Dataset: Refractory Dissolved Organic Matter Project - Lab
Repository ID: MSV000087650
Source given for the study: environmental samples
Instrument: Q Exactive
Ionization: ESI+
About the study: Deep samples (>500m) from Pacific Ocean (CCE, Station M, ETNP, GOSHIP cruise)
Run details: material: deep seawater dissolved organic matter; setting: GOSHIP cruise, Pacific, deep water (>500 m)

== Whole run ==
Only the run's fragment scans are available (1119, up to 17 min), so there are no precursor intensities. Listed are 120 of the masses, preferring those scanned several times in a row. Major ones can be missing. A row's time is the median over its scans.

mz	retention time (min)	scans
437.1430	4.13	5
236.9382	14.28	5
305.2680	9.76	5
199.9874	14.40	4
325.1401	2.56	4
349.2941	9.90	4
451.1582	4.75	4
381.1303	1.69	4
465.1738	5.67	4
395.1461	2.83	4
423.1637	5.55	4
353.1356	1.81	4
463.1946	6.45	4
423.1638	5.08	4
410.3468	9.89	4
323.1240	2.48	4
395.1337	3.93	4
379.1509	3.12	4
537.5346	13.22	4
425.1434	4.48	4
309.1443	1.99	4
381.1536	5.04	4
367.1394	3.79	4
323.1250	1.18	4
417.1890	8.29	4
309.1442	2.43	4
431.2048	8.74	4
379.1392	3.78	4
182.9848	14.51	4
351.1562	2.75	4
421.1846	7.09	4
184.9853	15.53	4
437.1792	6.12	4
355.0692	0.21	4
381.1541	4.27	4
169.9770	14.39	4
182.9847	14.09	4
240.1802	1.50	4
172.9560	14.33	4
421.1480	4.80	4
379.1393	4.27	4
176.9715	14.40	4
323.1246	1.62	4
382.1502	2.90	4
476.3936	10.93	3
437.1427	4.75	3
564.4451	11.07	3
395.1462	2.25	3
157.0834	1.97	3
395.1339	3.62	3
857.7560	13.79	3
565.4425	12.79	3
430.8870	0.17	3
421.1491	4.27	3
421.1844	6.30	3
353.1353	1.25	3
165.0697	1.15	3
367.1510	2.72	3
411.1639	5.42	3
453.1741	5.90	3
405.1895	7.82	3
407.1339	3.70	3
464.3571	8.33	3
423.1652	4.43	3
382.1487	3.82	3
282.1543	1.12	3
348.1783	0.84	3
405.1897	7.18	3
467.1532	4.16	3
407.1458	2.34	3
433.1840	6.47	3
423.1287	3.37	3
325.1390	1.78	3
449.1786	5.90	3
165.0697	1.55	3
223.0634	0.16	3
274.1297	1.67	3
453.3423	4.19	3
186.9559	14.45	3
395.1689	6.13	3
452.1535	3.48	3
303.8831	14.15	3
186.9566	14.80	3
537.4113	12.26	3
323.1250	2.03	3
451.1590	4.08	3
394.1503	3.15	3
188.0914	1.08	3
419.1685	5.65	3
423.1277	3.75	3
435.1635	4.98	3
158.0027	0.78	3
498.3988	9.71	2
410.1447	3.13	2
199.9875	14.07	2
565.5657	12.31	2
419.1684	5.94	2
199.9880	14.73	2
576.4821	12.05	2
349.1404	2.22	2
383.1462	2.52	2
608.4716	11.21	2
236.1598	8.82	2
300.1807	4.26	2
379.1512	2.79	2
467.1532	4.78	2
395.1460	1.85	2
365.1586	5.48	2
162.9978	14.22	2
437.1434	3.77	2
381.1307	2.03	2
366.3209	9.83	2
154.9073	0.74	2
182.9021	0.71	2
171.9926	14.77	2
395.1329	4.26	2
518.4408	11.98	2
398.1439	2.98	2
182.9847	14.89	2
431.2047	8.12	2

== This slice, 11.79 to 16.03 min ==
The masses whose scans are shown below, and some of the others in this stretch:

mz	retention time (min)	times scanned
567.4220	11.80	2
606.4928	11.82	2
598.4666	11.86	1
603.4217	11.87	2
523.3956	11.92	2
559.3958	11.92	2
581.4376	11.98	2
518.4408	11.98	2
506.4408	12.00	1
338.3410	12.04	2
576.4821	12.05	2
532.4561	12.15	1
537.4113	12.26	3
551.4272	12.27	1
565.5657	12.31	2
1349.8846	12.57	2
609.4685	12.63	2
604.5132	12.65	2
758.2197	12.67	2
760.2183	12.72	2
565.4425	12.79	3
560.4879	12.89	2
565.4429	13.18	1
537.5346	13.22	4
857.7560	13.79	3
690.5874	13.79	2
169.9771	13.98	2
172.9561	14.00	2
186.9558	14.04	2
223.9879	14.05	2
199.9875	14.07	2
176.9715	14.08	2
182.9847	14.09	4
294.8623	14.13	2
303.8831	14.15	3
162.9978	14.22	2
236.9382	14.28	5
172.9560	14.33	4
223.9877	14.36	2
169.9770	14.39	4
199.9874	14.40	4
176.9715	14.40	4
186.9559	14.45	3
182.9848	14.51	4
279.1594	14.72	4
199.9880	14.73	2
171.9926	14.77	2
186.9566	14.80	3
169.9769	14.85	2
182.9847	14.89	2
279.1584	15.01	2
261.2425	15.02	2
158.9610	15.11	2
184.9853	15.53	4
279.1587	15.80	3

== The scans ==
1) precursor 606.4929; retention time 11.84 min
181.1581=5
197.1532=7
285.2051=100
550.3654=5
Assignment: Ranked ion formulas (unconfirmed): C33H68NO8+, score 0.75. Under C33H68NO8+: assigned ions: 285.2051 C16H29O4+, 197.1532 C12H21O2+, 181.1581 C12H21O+. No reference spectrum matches.

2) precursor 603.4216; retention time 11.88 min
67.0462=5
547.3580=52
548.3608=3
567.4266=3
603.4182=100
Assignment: Precursor loses C4H8 to 547.3580. Ranked ion formulas (unconfirmed): C34H60NaO7+, score 0.24. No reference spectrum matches.

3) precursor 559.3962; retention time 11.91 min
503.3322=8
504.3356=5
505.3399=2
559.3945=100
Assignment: Likely formula C32H56O6 ([M+Na]+, ion C32H56NaO6+). (p = 0.71). Likely class: Steroids and steroid derivatives.
Peaks:
- 503.3322 C28H48NaO6+ (loss of C4H8)
- 559.3945 precursor

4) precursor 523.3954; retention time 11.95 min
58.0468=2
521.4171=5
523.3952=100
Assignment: The ion is C29H56NaO6+. This scan alone may not settle the call.

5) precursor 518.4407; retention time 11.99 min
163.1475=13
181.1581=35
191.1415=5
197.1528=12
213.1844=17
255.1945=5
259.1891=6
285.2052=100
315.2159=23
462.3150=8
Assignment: Best ion formula, uncertain: C29H60NO6+. Another ion of the same compound would help confirm this.

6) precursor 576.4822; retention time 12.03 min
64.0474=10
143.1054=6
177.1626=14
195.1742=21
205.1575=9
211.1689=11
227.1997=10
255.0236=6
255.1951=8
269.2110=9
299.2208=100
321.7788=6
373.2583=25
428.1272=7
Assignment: Ranked ion formulas (unconfirmed): C32H66NO7+, score 0.61. Under C32H66NO7+: assigned ions: 299.2208 C17H31O4+, 269.2110 C16H29O3+, 255.1951 C15H27O3+, 227.1997 C14H27O2+, 211.1689 C13H23O2+, 205.1575 C14H21O+, 195.1742 C13H23O+, 177.1626 C13H21+, 143.1054 C8H15O2+. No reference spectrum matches.

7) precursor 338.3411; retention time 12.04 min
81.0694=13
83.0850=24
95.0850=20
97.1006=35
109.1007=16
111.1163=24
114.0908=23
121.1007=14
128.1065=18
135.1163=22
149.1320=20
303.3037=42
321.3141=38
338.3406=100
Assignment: Likely formula C22H43NO ([M+H]+, ion C22H44NO+). (p = 0.99). Likely class: Fatty Acyls.
Peaks:
- 81.0694 C6H9+
- 83.0850 C6H11+
- 95.0850 C7H11+
- 97.1006 C7H13+
- 109.1007 C8H13+
- 111.1163 C8H15+
- 114.0908 C6H12NO+
- 121.1007 C9H13+
- 128.1065 C7H14NO+
- 135.1163 C10H15+
- 149.1320 C11H17+
- 303.3037 C22H39+ (loss of H2O + NH3)
- 321.3141 C22H41O+ (loss of NH3)
- 338.3406 precursor

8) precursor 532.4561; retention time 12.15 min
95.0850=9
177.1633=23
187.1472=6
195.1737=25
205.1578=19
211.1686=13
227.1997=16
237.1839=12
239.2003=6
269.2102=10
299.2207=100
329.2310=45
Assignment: Small ions: 95.0850 C7H11+. Ranked ion formulas (unconfirmed): C30H62NO6+, score 0.34. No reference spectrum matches.

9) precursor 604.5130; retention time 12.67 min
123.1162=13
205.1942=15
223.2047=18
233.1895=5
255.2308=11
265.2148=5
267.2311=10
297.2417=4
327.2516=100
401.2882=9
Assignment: Ranked ion formulas (unconfirmed): C34H70NO7+, score 0.89. The first would be C34H66O7 as [M+NH4]+. Under C34H70NO7+: assigned ions: 327.2516 C19H35O4+, 297.2417 C18H33O3+, 267.2311 C17H31O2+, 265.2148 C17H29O2+, 255.2308 C16H31O2+, 233.1895 C16H25O+, 223.2047 C15H27O+, 205.1942 C15H25+, 123.1162 C9H15+. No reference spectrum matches.

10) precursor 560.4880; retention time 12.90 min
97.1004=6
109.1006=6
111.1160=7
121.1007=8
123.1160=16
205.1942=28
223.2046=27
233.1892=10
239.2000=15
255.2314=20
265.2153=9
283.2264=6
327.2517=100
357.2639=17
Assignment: Small ions: 123.1160 C9H15+, 121.1007 C9H13+, 111.1160 C8H15+, 109.1006 C8H13+, 97.1004 C7H13+. Ranked ion formulas (unconfirmed): C32H66NO6+, score 0.43. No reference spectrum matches.

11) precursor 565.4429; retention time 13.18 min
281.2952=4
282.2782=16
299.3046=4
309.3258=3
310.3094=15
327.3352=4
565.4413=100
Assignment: No confident formula. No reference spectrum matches.

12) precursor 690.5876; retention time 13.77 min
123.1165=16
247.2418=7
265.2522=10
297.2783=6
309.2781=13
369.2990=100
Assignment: Ranked ion formulas (unconfirmed): C39H80NO8+, score 0.81. Under C39H80NO8+: peaks explained: 369.2990 C22H41O4+, 309.2781 C20H37O2+, 297.2783 C19H37O2+, 265.2522 C18H33O+, 247.2418 C18H31+, 123.1165 C9H15+. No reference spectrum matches.

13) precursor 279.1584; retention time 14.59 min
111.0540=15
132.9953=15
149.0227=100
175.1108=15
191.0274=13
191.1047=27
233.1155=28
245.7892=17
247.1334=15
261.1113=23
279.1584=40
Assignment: The ion is C16H23O4+. (p = 0.97). Likely class: Benzene and substituted derivatives.
Peaks:
- 149.0227 C8H5O3+
- 175.1108 C12H15O+
- 233.1155 C14H17O3+ (loss of C2H6O)
- 279.1584 precursor
Chance of each structure for C16H22O4 [M+H]+:
- Octyl hydrogen phthalate, CCCCCCCCOC(=O)c1ccccc1C(=O)O: 0.16
- Diisobutyl phthalate, CC(C)COC(=O)c1ccccc1C(=O)OCC(C)C: 0.05
- Dibutyl phthalate, CCCCOC(=O)c1ccccc1C(=O)OCCCC: 0.04
- something else: 0.75

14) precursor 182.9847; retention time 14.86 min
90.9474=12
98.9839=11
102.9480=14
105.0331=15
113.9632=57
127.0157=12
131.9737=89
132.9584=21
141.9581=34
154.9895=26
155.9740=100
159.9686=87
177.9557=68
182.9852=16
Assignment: Reads as inorganic or metal-containing ion. (p = 0.80)

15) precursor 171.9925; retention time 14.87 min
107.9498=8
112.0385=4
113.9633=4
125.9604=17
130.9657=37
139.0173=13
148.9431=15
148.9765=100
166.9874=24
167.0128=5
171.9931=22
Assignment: Reads as inorganic or metal-containing ion. (p = 0.80)

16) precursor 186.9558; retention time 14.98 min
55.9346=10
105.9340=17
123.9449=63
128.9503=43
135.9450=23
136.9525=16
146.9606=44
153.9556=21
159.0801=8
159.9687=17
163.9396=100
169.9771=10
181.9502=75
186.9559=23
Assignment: Reads as inorganic or metal-containing ion. (p = 0.80)

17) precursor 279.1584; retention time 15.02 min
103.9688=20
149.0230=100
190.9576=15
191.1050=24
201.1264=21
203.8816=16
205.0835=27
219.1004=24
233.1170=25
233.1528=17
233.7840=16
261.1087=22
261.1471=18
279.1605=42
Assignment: Likely formula C16H22O4 ([M+H]+, ion C16H23O4+). (p = 0.81). Likely class: Benzene and substituted derivatives.
Peaks:
- 149.0230 C8H5O3+
- 191.1050 C12H15O2+ (loss of C4H8O2)
- 201.1264 C14H17O+ (loss of C2H6O3)
- 219.1004 C13H15O3+ (loss of C3H8O)
- 233.1170 C14H17O3+ (loss of C2H6O)
- 233.1528 C15H21O2+ (loss of CH2O2)
- 261.1471 C16H21O3+ (loss of H2O)
- 279.1605 precursor
Chance of each structure for C16H22O4 [M+H]+:
- Dibutyl phthalate, CCCCOC(=O)c1ccccc1C(=O)OCCCC: 0.44
- Butyl isobutyl phthalate, CCCCOC(=O)c1ccccc1C(=O)OCC(C)C: 0.05
- Octyl hydrogen phthalate, CCCCCCCCOC(=O)c1ccccc1C(=O)O: 0.04
- Diisobutyl phthalate, CC(C)COC(=O)c1ccccc1C(=O)OCC(C)C: 0.04
- something else: 0.43

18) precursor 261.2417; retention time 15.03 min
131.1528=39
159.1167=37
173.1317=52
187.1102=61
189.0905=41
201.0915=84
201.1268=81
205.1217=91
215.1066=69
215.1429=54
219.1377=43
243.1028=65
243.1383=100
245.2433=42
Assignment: Best ion formula, uncertain: C15H33O3+. This spectrum alone may not be enough to confirm it.

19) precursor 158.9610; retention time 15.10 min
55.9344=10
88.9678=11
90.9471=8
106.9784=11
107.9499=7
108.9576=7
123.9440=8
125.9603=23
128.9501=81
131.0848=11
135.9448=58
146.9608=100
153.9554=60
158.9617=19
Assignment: Reads as inorganic or metal-containing ion. (p = 0.80)

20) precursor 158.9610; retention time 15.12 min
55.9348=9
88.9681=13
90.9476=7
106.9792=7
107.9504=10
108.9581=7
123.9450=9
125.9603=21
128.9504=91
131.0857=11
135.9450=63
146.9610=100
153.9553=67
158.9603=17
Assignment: Reads as inorganic or metal-containing ion. (p = 0.80)

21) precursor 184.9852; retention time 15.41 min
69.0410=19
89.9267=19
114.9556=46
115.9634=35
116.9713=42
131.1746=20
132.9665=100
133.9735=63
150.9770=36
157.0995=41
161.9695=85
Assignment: Reads as inorganic or metal-containing ion. (p = 0.80)

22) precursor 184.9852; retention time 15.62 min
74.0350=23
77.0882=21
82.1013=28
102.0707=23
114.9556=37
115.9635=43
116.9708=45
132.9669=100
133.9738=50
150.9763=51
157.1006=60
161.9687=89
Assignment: Reads as inorganic or metal-containing ion. (p = 0.80)

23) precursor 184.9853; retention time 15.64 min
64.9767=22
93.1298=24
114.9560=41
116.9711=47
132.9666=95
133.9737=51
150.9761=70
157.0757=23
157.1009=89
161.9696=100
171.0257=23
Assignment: Reads as inorganic or metal-containing ion. (p = 0.80)

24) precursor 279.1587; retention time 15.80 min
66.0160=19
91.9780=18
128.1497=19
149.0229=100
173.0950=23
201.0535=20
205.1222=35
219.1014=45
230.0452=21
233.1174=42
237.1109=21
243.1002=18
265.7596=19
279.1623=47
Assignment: The ion is C16H23O4+.

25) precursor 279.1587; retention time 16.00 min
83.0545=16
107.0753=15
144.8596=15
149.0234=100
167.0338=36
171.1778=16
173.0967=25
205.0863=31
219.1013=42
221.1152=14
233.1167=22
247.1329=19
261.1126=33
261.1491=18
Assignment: The ion is C16H23O4+. (p = 0.96). Likely class: Benzene and substituted derivatives.
Peaks:
- 149.0234 C8H5O3+
- 167.0338 C8H7O4+
- 219.1013 C13H15O3+ (loss of C3H8O)
- 233.1167 C14H17O3+ (loss of C2H6O)
- 247.1329 C15H19O3+ (loss of CH4O)
Chance of each structure for C16H22O4 [M+H]+:
- Diisobutyl phthalate, CC(C)COC(=O)c1ccccc1C(=O)OCC(C)C: 0.11
- Dibutyl phthalate, CCCCOC(=O)c1ccccc1C(=O)OCCCC: 0.06
- 2-Methyl butyl propyl phthalate, CCCOC(=O)c1ccccc1C(=O)OCC(C)CC: 0.05
- Octyl hydrogen phthalate, CCCCCCCCOC(=O)c1ccccc1C(=O)O: 0.04
- something else: 0.74

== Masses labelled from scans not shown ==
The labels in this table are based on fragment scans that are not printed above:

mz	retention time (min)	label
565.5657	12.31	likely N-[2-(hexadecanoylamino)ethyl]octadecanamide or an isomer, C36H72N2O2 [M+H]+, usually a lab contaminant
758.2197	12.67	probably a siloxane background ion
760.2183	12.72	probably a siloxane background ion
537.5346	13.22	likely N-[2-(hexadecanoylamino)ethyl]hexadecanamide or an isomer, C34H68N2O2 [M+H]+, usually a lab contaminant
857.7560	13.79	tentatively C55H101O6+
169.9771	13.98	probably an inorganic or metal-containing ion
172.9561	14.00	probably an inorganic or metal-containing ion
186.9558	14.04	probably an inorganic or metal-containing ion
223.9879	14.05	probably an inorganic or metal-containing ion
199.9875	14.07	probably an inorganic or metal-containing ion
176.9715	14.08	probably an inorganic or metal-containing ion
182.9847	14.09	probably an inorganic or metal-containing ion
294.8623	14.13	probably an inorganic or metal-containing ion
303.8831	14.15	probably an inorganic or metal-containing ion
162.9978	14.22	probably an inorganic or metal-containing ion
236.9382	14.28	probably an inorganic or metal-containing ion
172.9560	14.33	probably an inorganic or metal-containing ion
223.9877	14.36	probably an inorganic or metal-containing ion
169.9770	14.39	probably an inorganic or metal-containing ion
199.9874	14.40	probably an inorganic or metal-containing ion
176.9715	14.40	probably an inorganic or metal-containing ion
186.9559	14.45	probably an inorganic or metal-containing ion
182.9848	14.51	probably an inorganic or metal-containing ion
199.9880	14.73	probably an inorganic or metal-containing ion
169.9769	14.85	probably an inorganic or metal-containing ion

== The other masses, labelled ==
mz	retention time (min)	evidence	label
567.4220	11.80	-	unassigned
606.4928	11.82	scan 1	unassigned
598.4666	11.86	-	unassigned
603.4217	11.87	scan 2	unassigned
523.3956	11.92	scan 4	probably C29H56NaO6+
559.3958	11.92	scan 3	probably C32H56O6 [M+Na]+
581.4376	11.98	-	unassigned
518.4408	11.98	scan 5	tentatively C29H60NO6+
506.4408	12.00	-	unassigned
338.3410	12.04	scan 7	probably C22H43NO [M+H]+
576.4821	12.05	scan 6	unassigned
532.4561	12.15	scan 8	unassigned
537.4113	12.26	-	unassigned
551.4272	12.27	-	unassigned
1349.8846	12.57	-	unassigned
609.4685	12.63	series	likely a PEG-type polymer or detergent, in a series 44.026 Da apart in neutral mass
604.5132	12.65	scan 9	unassigned
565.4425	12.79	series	likely a PEG-type polymer or detergent, in a series 44.026 Da apart in neutral mass
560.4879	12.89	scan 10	unassigned
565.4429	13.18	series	likely a PEG-type polymer or detergent, in a series 44.026 Da apart in neutral mass
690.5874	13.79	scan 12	unassigned
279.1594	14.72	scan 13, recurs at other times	C16H23O4+ (perhaps background, or a peak's tail)
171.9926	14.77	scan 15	probably an inorganic or metal-containing ion
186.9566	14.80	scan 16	probably an inorganic or metal-containing ion
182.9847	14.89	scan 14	probably an inorganic or metal-containing ion
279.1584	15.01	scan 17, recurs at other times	probably C16H22O4 [M+H]+ (perhaps background, or a peak's tail)
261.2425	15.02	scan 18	tentatively C15H33O3+
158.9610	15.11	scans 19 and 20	probably an inorganic or metal-containing ion
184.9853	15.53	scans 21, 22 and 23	probably an inorganic or metal-containing ion
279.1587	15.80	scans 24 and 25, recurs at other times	probably C16H23O4+ (perhaps background, or a peak's tail)